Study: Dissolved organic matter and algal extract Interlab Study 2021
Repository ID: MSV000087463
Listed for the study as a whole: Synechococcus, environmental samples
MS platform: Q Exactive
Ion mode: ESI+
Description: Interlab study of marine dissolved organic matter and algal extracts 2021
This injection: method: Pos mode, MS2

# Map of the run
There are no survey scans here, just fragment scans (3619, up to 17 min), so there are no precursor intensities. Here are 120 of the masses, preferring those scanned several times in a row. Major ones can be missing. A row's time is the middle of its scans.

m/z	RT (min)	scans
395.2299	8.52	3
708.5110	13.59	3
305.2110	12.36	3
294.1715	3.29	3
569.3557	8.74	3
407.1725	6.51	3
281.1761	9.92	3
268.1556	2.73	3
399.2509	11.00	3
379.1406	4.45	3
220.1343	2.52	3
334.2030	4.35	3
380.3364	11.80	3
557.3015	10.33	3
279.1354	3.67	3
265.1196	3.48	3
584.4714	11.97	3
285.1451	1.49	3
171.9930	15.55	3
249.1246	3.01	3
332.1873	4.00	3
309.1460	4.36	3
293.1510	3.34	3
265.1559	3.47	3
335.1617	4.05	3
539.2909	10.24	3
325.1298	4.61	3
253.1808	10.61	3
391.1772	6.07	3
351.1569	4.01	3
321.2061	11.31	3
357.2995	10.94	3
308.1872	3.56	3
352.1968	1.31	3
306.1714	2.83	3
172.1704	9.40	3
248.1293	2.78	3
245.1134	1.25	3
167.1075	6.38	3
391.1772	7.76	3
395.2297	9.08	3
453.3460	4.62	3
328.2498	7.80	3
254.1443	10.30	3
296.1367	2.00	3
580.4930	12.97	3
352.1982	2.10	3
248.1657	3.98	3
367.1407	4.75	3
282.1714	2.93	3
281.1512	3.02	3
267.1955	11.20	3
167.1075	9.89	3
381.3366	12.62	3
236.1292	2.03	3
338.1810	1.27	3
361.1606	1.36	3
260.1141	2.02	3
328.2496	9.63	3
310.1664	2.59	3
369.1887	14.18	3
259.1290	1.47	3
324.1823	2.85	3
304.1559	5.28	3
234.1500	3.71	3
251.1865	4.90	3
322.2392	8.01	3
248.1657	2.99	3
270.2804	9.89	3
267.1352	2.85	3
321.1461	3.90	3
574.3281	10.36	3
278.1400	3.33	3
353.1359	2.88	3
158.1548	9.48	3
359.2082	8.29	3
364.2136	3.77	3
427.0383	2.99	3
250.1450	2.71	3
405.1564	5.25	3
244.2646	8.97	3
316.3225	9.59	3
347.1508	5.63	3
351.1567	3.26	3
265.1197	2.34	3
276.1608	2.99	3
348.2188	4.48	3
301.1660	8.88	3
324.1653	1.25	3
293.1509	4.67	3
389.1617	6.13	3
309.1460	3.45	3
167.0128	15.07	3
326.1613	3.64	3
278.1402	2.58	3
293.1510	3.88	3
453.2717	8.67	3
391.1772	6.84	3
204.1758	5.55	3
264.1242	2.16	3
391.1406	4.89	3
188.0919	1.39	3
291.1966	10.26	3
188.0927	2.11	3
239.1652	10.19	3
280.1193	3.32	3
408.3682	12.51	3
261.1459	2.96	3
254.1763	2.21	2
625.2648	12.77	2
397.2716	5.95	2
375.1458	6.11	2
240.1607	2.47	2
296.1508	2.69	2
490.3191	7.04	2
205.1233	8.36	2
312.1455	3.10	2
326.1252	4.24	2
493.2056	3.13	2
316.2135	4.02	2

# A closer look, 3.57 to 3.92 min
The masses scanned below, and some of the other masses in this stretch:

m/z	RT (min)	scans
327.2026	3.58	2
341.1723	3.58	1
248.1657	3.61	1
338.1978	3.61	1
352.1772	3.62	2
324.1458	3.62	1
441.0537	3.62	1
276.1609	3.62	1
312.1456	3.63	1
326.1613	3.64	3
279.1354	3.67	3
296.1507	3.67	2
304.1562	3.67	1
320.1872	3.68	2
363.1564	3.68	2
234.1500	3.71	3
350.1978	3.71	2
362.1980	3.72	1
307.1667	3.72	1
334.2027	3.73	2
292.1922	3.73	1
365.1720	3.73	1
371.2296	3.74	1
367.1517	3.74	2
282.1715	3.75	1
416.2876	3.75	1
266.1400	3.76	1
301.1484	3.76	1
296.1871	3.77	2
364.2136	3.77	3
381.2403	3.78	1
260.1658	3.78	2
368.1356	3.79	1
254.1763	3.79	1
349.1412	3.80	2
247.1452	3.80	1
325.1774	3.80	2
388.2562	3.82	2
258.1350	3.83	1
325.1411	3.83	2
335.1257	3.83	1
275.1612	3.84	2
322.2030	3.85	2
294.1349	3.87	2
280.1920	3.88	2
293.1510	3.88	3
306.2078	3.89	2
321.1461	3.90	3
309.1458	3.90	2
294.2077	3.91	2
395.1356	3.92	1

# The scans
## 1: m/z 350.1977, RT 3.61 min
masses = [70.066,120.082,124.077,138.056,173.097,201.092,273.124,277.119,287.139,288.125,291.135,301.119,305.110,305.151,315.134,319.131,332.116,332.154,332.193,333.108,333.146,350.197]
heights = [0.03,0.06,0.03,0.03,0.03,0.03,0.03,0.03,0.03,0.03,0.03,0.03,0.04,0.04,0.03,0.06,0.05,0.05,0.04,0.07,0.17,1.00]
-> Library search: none. No formula scored well. Low-mass fragments fit 124.077 C7H10NO+, 120.082 C8H10N+, 70.066 C4H8N+. Commonly read as 120.082 (phenylalanine immonium), 70.066 (proline immonium), though other structures fit.

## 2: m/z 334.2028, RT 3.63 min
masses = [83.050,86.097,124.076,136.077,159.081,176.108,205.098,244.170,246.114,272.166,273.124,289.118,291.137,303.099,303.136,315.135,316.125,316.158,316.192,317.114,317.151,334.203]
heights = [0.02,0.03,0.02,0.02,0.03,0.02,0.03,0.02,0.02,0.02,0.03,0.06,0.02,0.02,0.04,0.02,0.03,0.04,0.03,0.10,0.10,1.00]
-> Best ion formula, uncertain: C19H28NO4+.

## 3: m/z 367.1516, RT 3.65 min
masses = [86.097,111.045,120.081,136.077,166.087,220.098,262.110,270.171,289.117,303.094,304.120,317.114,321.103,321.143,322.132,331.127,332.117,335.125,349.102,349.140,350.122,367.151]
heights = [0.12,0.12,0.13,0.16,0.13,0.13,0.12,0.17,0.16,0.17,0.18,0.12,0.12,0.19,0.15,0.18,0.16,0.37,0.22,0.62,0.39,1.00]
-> Composition C17H23N2O7+; not identified further. A better scan would help confirm this. (p = 0.91).
Assigned peaks: m/z 86.097 C5H12N+ | m/z 111.045 C6H7O2+ | m/z 120.081 C8H10N+ | m/z 136.077 C8H10NO+ | m/z 166.087 C9H12NO2+ | m/z 220.098 C12H14NO3+ | m/z 262.110 C14H16NO4+ | m/z 289.117 C12H19NO7+• | m/z 304.120 C16H18NO5+ (CH5NO2 lost) | m/z 317.114 C16H17N2O5+ | m/z 335.125 C16H19N2O6+ (CH4O lost) | m/z 349.140 C17H21N2O6+ (H2O lost) | m/z 367.151 C17H23N2O7+ precursor

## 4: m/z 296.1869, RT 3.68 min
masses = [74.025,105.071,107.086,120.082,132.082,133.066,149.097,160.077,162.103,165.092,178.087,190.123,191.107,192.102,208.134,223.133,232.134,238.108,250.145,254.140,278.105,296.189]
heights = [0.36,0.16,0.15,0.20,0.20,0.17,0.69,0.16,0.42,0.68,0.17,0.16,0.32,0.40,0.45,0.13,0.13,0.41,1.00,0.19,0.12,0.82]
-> Composition C16H26NO4+; not identified further. (p = 1.00).
Assigned peaks: m/z 74.025 C2H4NO2+ | m/z 105.071 C8H9+ | m/z 107.086 C8H11+ | m/z 120.082 C8H10N+ | m/z 132.082 C9H10N+ | m/z 133.066 C9H9O+ | m/z 149.097 C10H13O+ | m/z 160.077 C10H10NO+ | m/z 165.092 C10H13O2+ | m/z 178.087 C10H12NO2+ | m/z 190.123 C12H16NO+ | m/z 191.107 C12H15O2+ | m/z 208.134 C12H18NO2+ (C4H8O2 lost) | m/z 232.134 C14H18NO2+ | m/z 238.108 C12H16NO4+ (C4H10 lost) | m/z 250.145 C14H20NO3+ (C2H6O lost) | m/z 254.140 C13H20NO4+ (C3H6 lost) | m/z 296.189 C16H26NO4+ precursor

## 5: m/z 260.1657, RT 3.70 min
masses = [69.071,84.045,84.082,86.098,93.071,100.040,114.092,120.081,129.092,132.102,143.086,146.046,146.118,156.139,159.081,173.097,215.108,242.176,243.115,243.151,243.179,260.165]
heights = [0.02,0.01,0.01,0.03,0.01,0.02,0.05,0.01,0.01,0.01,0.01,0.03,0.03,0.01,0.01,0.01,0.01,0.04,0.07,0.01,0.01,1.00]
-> Best ion formula, uncertain: C16H22NO2+. (p = 0.84).
Assigned peaks: m/z 69.071 C5H9+ | m/z 84.045 C4H6NO+ | m/z 84.082 C5H10N+ | m/z 86.098 C5H12N+ | m/z 93.071 C7H9+ | m/z 100.040 C4H6NO2+ | m/z 114.092 C6H12NO+ | m/z 120.081 C8H10N+ | m/z 129.092 C7H13O2+ | m/z 132.102 C6H14NO2+ | m/z 143.086 C11H11+ | m/z 146.118 C7H16NO2+ | m/z 156.139 C9H18NO+ | m/z 159.081 C11H11O+ | m/z 173.097 C12H13O+ (C4H9NO lost) | m/z 215.108 C14H15O2+ (C2H7N lost) | m/z 260.165 C16H22NO2+ precursor

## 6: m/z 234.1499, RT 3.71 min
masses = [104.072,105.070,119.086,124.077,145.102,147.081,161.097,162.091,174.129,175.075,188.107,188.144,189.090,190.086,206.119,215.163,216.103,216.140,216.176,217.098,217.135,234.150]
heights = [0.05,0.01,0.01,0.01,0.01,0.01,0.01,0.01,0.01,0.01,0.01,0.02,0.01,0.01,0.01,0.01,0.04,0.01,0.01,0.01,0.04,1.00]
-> Best ion formula, uncertain: C14H20NO2+. (p = 0.88).
Assigned peaks: m/z 104.072 C4H10NO2+ | m/z 105.070 C8H9+ | m/z 119.086 C9H11+ | m/z 124.077 C7H10NO+ | m/z 145.102 C11H13+ (C3H7NO2 lost) | m/z 147.081 C10H11O+ (C4H9NO lost) | m/z 161.097 C11H13O+ (C3H7NO lost) | m/z 162.091 C10H12NO+ (C4H8O lost) | m/z 174.129 C12H16N+ (C2H4O2 lost) | m/z 188.144 C13H18N+ (CH2O2 lost) | m/z 206.119 C12H16NO2+ (C2H4 lost) | m/z 216.140 C14H18NO+ (H2O lost) | m/z 234.150 C14H20NO2+ precursor

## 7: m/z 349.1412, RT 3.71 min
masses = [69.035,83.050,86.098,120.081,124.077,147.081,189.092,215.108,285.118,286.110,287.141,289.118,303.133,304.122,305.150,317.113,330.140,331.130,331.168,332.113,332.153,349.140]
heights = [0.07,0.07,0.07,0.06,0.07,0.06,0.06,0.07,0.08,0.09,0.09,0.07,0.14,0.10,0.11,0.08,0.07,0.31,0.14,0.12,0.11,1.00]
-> Best ion formula, uncertain: C17H21N2O6+. A better scan would help confirm this. (p = 0.73).
Assigned peaks: m/z 69.035 C4H5O+ | m/z 83.050 C5H7O+ | m/z 86.098 C5H12N+ | m/z 120.081 C8H10N+ | m/z 124.077 C7H10NO+ | m/z 147.081 C10H11O+ | m/z 189.092 C12H13O2+ | m/z 215.108 C14H15O2+ | m/z 286.110 C16H16NO4+ (CH5NO2 lost) | m/z 287.141 C16H19N2O3+ (CH2O3 lost) | m/z 331.130 C17H19N2O5+ (H2O lost) | m/z 349.140 C17H21N2O6+ precursor

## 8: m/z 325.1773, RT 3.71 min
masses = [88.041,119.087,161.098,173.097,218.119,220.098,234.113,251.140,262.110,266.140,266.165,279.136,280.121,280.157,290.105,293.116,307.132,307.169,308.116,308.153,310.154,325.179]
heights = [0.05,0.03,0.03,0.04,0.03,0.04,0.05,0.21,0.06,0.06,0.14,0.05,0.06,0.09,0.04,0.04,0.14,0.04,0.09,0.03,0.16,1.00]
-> Best ion formula, uncertain: C16H25N2O5+. (p = 0.69).
Assigned peaks: m/z 88.041 C3H6NO2+ | m/z 119.087 C9H11+ | m/z 161.098 C11H13O+ | m/z 173.097 C12H13O+ | m/z 218.119 C13H16NO2+ | m/z 220.098 C12H14NO3+ | m/z 234.113 C13H16NO3+ (C3H9NO2 lost) | m/z 251.140 C13H19N2O3+ (C3H6O2 lost) | m/z 262.110 C14H16NO4+ | m/z 266.140 C14H20NO4+ (C2H5NO lost) | m/z 266.165 C14H22N2O3+• | m/z 279.136 C14H19N2O4+ (C2H6O lost) | m/z 280.121 C14H18NO5+ (C2H7N lost) | m/z 280.157 C15H22NO4+ (CH3NO lost) | m/z 308.153 C16H22NO5+ (NH3 lost) | m/z 310.154 C15H22N2O5+• | m/z 325.179 C16H25N2O5+ precursor

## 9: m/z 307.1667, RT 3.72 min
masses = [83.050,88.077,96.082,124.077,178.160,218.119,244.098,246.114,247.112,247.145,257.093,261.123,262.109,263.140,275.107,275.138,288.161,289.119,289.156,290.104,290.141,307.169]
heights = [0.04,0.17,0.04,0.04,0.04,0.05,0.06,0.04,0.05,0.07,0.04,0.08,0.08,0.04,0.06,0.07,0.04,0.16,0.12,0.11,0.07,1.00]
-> Best ion formula, uncertain: C16H23N2O4+. (p = 0.87).
Assigned peaks: m/z 83.050 C5H7O+ | m/z 88.077 C4H10NO+ | m/z 96.082 C6H10N+ | m/z 124.077 C7H10NO+ | m/z 178.160 C12H20N+ | m/z 218.119 C13H16NO2+ (C3H7NO2 lost) | m/z 244.098 C14H14NO3+ | m/z 246.114 C14H16NO3+ (C2H7NO lost) | m/z 247.145 C14H19N2O2+ (C2H4O2 lost) | m/z 262.109 C14H16NO4+ (C2H7N lost) | m/z 263.140 C14H19N2O3+ (C2H4O lost) | m/z 289.156 C16H21N2O3+ (H2O lost) | m/z 290.141 C16H20NO4+ (NH3 lost) | m/z 307.169 C16H23N2O4+ precursor

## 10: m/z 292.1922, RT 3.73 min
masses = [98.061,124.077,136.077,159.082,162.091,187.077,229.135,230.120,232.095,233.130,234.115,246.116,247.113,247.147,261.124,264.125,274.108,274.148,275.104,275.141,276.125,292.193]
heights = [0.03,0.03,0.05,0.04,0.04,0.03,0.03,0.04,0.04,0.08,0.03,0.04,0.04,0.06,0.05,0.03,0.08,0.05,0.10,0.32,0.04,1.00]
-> Best ion formula, uncertain: C17H26NO3+. This ion alone may not settle the call.

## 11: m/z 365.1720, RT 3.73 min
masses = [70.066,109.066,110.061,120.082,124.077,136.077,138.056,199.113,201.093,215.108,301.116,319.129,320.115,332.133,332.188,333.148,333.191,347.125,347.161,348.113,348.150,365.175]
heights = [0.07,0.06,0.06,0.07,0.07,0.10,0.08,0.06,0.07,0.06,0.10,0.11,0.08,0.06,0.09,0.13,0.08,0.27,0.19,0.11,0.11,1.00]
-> Best ion formula, uncertain: C18H25N2O6+. (p = 0.55).
Assigned peaks: m/z 70.066 C4H8N+ | m/z 109.066 C7H9O+ | m/z 110.061 C6H8NO+ | m/z 120.082 C8H10N+ | m/z 124.077 C7H10NO+ | m/z 136.077 C8H10NO+ | m/z 138.056 C7H8NO2+ | m/z 199.113 C14H15O+ | m/z 201.093 C13H13O2+ | m/z 215.108 C14H15O2+ | m/z 319.129 C16H19N2O5+ (C2H6O lost) | m/z 320.115 C16H18NO6+ (C2H7N lost) | m/z 333.148 C17H21N2O5+ (CH4O lost) | m/z 347.161 C18H23N2O5+ (H2O lost) | m/z 365.175 C18H25N2O6+ precursor

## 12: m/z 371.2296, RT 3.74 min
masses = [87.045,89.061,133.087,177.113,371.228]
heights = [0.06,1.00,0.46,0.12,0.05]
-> [M+H]+ of C16H34O9, probably Octaethylene glycol, OCCOCCOCCOCCOCCOCCOCCOCCO. (p = 0.89). Class: Organooxygen compounds.
Possible structures for C16H34O9 [M+H]+ (probability): Octaethylene glycol, OCCOCCOCCOCCOCCOCCOCCOCCO (0.89) | none of these (0.11)
Assigned peaks: m/z 87.045 C4H7O2+ | m/z 89.061 C4H9O2+ | m/z 177.113 C8H17O4+ | m/z 371.228 C16H35O9+ precursor

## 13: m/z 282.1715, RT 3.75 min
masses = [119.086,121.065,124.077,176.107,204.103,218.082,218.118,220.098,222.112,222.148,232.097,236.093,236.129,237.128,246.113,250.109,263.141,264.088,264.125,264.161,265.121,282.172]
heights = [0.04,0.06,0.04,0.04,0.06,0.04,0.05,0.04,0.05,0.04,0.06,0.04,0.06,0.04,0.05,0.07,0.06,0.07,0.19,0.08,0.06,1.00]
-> C15H24NO4+; most likely C15H23NO4 as [M+H]+. No structure assigned. (p = 0.83).
Assigned peaks: m/z 119.086 C9H11+ | m/z 121.065 C8H9O+ | m/z 124.077 C7H10NO+ | m/z 204.103 C12H14NO2+ | m/z 218.118 C13H16NO2+ | m/z 220.098 C12H14NO3+ | m/z 236.129 C13H18NO3+ (C2H6O lost) | m/z 264.161 C15H22NO3+ (H2O lost) | m/z 282.172 C15H24NO4+ precursor

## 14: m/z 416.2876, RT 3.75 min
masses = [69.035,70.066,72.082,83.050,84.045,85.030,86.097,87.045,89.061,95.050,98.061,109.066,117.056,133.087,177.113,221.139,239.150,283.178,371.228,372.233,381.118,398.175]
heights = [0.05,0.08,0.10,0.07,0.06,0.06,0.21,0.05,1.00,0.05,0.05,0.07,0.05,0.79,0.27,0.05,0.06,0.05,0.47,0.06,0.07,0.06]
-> Best ion formula, uncertain: C18H42NO9+. (p = 0.84). Class: Organooxygen compounds.
Assigned peaks: m/z 69.035 C4H5O+ | m/z 83.050 C5H7O+ | m/z 85.030 C4H5O2+ | m/z 87.045 C4H7O2+ | m/z 89.061 C4H9O2+ | m/z 95.050 C6H7O+ | m/z 109.066 C7H9O+ | m/z 117.056 C5H9O3+ | m/z 177.113 C8H17O4+ | m/z 221.139 C10H21O5+ | m/z 239.150 C10H23O6+ | m/z 283.178 C12H27O7+ | m/z 371.228 C16H35O9+ (C2H7N lost)

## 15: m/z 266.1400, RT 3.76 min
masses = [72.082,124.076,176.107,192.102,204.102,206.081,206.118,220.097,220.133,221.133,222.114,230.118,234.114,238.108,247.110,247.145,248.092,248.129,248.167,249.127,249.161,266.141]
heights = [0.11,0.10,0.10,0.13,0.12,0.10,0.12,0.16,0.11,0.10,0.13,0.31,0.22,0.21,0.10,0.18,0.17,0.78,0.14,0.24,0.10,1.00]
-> Composition C14H20NO4+; not identified further. (p = 1.00).
Assigned peaks: m/z 72.082 C4H10N+ | m/z 124.076 C7H10NO+ | m/z 176.107 C11H14NO+ (C3H6O3 lost) | m/z 192.102 C11H14NO2+ (C3H6O2 lost) | m/z 204.102 C12H14NO2+ (C2H6O2 lost) | m/z 206.081 C11H12NO3+ (C3H8O lost) | m/z 206.118 C12H16NO2+ (C2H4O2 lost) | m/z 220.097 C12H14NO3+ (C2H6O lost) | m/z 220.133 C13H18NO2+ (CH2O2 lost) | m/z 222.114 C12H16NO3+ (C2H4O lost) | m/z 230.118 C14H16NO2+ (2 H2O lost) | m/z 234.114 C13H16NO3+ (CH4O lost) | m/z 238.108 C12H16NO4+ (C2H4 lost) | m/z 248.129 C14H18NO3+ (H2O lost) | m/z 266.141 C14H20NO4+ precursor

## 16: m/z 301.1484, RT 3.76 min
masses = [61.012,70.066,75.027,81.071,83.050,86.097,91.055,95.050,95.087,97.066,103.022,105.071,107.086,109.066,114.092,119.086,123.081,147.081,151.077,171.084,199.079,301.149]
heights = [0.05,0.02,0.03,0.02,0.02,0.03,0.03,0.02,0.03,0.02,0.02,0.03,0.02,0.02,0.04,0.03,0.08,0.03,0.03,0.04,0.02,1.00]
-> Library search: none. No formula scored well. Low-mass fragments fit 119.086 C9H11+, 114.092 C6H12NO+, 109.066 C7H9O+, 107.086 C8H11+, 105.071 C8H9+, 97.066 C6H9O+, 95.087 C7H11+, 95.050 C6H7O+, 91.055 C7H7+, 86.097 C5H12N+, 83.050 C5H7O+, 81.071 C6H9+. Commonly read as 91.055 (benzyl or tropylium), 86.097 (leucine or isoleucine immonium), though other structures fit.

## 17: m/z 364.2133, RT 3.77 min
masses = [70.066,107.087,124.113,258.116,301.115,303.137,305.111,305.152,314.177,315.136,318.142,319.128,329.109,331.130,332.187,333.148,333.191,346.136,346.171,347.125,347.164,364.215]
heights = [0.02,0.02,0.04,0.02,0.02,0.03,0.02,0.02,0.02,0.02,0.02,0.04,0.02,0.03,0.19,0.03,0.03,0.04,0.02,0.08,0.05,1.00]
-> Best ion formula, uncertain: C20H30NO5+.

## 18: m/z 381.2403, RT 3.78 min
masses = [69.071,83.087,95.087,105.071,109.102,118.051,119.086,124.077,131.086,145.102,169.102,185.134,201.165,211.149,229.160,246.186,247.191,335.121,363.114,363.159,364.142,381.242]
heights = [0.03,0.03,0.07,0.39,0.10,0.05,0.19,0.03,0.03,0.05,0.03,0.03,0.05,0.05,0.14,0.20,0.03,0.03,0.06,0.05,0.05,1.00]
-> Best ion formula, uncertain: C20H33N2O5+. This ion alone may not settle the call. (p = 0.82).
Assigned peaks: m/z 69.071 C5H9+ | m/z 83.087 C6H11+ | m/z 95.087 C7H11+ | m/z 105.071 C8H9+ | m/z 109.102 C8H13+ | m/z 118.051 C4H8NO3+ | m/z 119.086 C9H11+ | m/z 124.077 C7H10NO+ | m/z 131.086 C10H11+ | m/z 145.102 C11H13+ | m/z 169.102 C13H13+ | m/z 185.134 C14H17+ | m/z 201.165 C15H21+ | m/z 229.160 C16H21O+ | m/z 246.186 C16H24NO+ | m/z 381.242 C20H33N2O5+ precursor

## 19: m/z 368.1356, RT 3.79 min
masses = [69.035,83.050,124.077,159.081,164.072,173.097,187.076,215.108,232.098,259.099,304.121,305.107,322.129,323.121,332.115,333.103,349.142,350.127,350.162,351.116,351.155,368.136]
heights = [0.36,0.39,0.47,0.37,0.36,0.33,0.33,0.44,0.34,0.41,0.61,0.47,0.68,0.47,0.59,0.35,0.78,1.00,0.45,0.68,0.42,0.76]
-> Best ion formula, uncertain: C17H22NO8+. (p = 0.82).
Assigned peaks: m/z 69.035 C4H5O+ | m/z 83.050 C5H7O+ | m/z 124.077 C7H10NO+ | m/z 159.081 C11H11O+ | m/z 164.072 C9H10NO2+ | m/z 173.097 C12H13O+ | m/z 187.076 C12H11O2+ | m/z 215.108 C14H15O2+ | m/z 232.098 C13H14NO3+ | m/z 259.099 C15H15O4+ | m/z 304.121 C16H18NO5+ (CH2O2 + H2O lost) | m/z 332.115 C17H18NO6+ (2 H2O lost) | m/z 350.127 C17H20NO7+ (H2O lost) | m/z 368.136 C17H22NO8+ precursor

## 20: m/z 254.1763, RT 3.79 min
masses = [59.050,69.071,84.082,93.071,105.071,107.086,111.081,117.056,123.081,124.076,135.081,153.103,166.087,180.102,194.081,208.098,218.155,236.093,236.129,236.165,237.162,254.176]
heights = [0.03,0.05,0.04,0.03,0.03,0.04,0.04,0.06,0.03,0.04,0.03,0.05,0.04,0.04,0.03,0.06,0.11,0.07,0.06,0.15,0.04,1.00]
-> Composition C14H24NO3+; not identified further. (p = 0.94).
Assigned peaks: m/z 59.050 C3H7O+ | m/z 69.071 C5H9+ | m/z 84.082 C5H10N+ | m/z 93.071 C7H9+ | m/z 105.071 C8H9+ | m/z 107.086 C8H11+ | m/z 111.081 C7H11O+ | m/z 117.056 C5H9O3+ | m/z 124.076 C7H10NO+ | m/z 166.087 C9H12NO2+ (C5H12O lost) | m/z 180.102 C10H14NO2+ (C4H10O lost) | m/z 218.155 C14H20NO+ (2 H2O lost) | m/z 236.165 C14H22NO2+ (H2O lost) | m/z 254.176 C14H24NO3+ precursor

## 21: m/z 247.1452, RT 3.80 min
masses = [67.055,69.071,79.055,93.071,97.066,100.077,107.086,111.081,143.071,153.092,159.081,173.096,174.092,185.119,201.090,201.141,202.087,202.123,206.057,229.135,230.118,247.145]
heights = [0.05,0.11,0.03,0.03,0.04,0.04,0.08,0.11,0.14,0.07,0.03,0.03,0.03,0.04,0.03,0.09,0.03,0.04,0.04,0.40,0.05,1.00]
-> Composition C14H19N2O2+; not identified further. (p = 0.98).
Assigned peaks: m/z 67.055 C5H7+ | m/z 69.071 C5H9+ | m/z 79.055 C6H7+ | m/z 93.071 C7H9+ | m/z 97.066 C6H9O+ | m/z 100.077 C5H10NO+ | m/z 107.086 C8H11+ | m/z 111.081 C7H11O+ | m/z 153.092 C9H13O2+ (C5H6N2 lost) | m/z 159.081 C11H11O+ (C3H8N2O lost) | m/z 174.092 C11H12NO+ (C3H7NO lost) | m/z 202.087 C12H12NO2+ (C2H7N lost) | m/z 202.123 C13H16NO+ (CH3NO lost) | m/z 229.135 C14H17N2O+ (H2O lost) | m/z 230.118 C14H16NO2+ (NH3 lost) | m/z 247.145 C14H19N2O2+ precursor

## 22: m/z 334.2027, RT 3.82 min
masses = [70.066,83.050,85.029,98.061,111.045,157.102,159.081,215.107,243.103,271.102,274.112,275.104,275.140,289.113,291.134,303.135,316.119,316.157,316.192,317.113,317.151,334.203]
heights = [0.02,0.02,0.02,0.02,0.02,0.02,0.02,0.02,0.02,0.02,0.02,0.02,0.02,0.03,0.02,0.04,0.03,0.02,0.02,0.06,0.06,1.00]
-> Best ion formula, uncertain: C19H28NO4+. A better scan would help confirm this.

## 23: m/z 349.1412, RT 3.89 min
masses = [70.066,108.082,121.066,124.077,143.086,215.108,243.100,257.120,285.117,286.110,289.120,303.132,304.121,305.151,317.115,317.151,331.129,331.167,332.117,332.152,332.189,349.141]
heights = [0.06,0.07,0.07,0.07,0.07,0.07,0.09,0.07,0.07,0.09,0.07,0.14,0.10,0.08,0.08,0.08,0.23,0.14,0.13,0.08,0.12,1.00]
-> Best ion formula, uncertain: C17H21N2O6+. (p = 0.81).
Assigned peaks: m/z 70.066 C4H8N+ | m/z 108.082 C7H10N+ | m/z 121.066 C8H9O+ | m/z 124.077 C7H10NO+ | m/z 143.086 C11H11+ | m/z 215.108 C14H15O2+ | m/z 243.100 C10H15N2O5+ | m/z 257.120 C16H17O3+ (CH4N2O3 lost) | m/z 286.110 C16H16NO4+ (CH5NO2 lost) | m/z 289.120 C15H17N2O4+ (C2H4O2 lost) | m/z 304.121 C16H18NO5+ (CH3NO lost) | m/z 305.151 C16H21N2O4+ (CO2 lost) | m/z 317.115 C16H17N2O5+ (CH4O lost) | m/z 331.129 C17H19N2O5+ (H2O lost) | m/z 349.141 C17H21N2O6+ precursor

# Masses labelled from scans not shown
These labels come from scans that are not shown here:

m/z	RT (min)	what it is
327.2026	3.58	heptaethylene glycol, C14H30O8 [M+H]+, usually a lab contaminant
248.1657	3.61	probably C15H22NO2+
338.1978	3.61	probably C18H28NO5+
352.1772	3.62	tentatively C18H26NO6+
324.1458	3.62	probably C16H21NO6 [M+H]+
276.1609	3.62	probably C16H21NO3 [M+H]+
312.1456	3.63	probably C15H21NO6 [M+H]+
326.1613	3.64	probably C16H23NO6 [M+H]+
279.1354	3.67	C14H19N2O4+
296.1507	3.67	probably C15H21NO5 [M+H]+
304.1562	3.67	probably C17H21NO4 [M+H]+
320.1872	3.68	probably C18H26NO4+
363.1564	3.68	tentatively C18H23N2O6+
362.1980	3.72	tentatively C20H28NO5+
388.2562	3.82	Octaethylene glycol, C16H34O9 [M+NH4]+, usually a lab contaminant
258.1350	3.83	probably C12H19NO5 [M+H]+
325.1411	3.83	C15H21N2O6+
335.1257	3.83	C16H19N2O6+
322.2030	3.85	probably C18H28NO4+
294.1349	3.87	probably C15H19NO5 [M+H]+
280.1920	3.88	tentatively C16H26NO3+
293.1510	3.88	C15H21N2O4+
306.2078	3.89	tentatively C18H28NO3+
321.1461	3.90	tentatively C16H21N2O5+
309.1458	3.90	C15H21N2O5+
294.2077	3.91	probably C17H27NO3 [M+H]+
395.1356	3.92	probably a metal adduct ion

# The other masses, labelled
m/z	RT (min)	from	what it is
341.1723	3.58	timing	probably [M+NH4]+ of the molecule that gives 324.1458 (C16H21NO6)
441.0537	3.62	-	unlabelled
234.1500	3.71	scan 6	tentatively C14H20NO2+
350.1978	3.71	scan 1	unlabelled
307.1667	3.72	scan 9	tentatively C16H23N2O4+
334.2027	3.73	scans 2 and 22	tentatively C19H28NO4+
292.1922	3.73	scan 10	tentatively C17H26NO3+
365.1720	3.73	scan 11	tentatively C18H25N2O6+
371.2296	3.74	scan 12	likely Octaethylene glycol, C16H34O9 [M+H]+, usually a lab contaminant
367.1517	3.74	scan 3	probably C17H23N2O7+
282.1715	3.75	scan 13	probably C15H23NO4 [M+H]+
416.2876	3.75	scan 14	tentatively C18H42NO9+
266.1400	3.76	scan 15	C14H20NO4+
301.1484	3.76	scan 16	unlabelled
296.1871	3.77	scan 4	C16H26NO4+
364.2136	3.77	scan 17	tentatively C20H30NO5+
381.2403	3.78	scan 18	tentatively C20H33N2O5+
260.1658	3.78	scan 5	tentatively C16H22NO2+
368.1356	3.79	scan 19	tentatively C17H22NO8+
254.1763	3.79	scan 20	C14H24NO3+
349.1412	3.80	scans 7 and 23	tentatively C17H21N2O6+
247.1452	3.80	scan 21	C14H19N2O2+
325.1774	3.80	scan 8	tentatively C16H25N2O5+
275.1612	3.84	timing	probably [M+NH4]+ of the molecule that gives 258.1350 (C12H19NO5)

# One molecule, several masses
- At 3.62 min, 2 masses probably come from one molecule, C16H21NO6: 324.1458 [M+H]+ and 341.1723 [M+NH4]+.
- At 3.83 min, 2 masses probably come from one molecule, C12H19NO5: 258.1350 [M+H]+ and 275.1612 [M+NH4]+.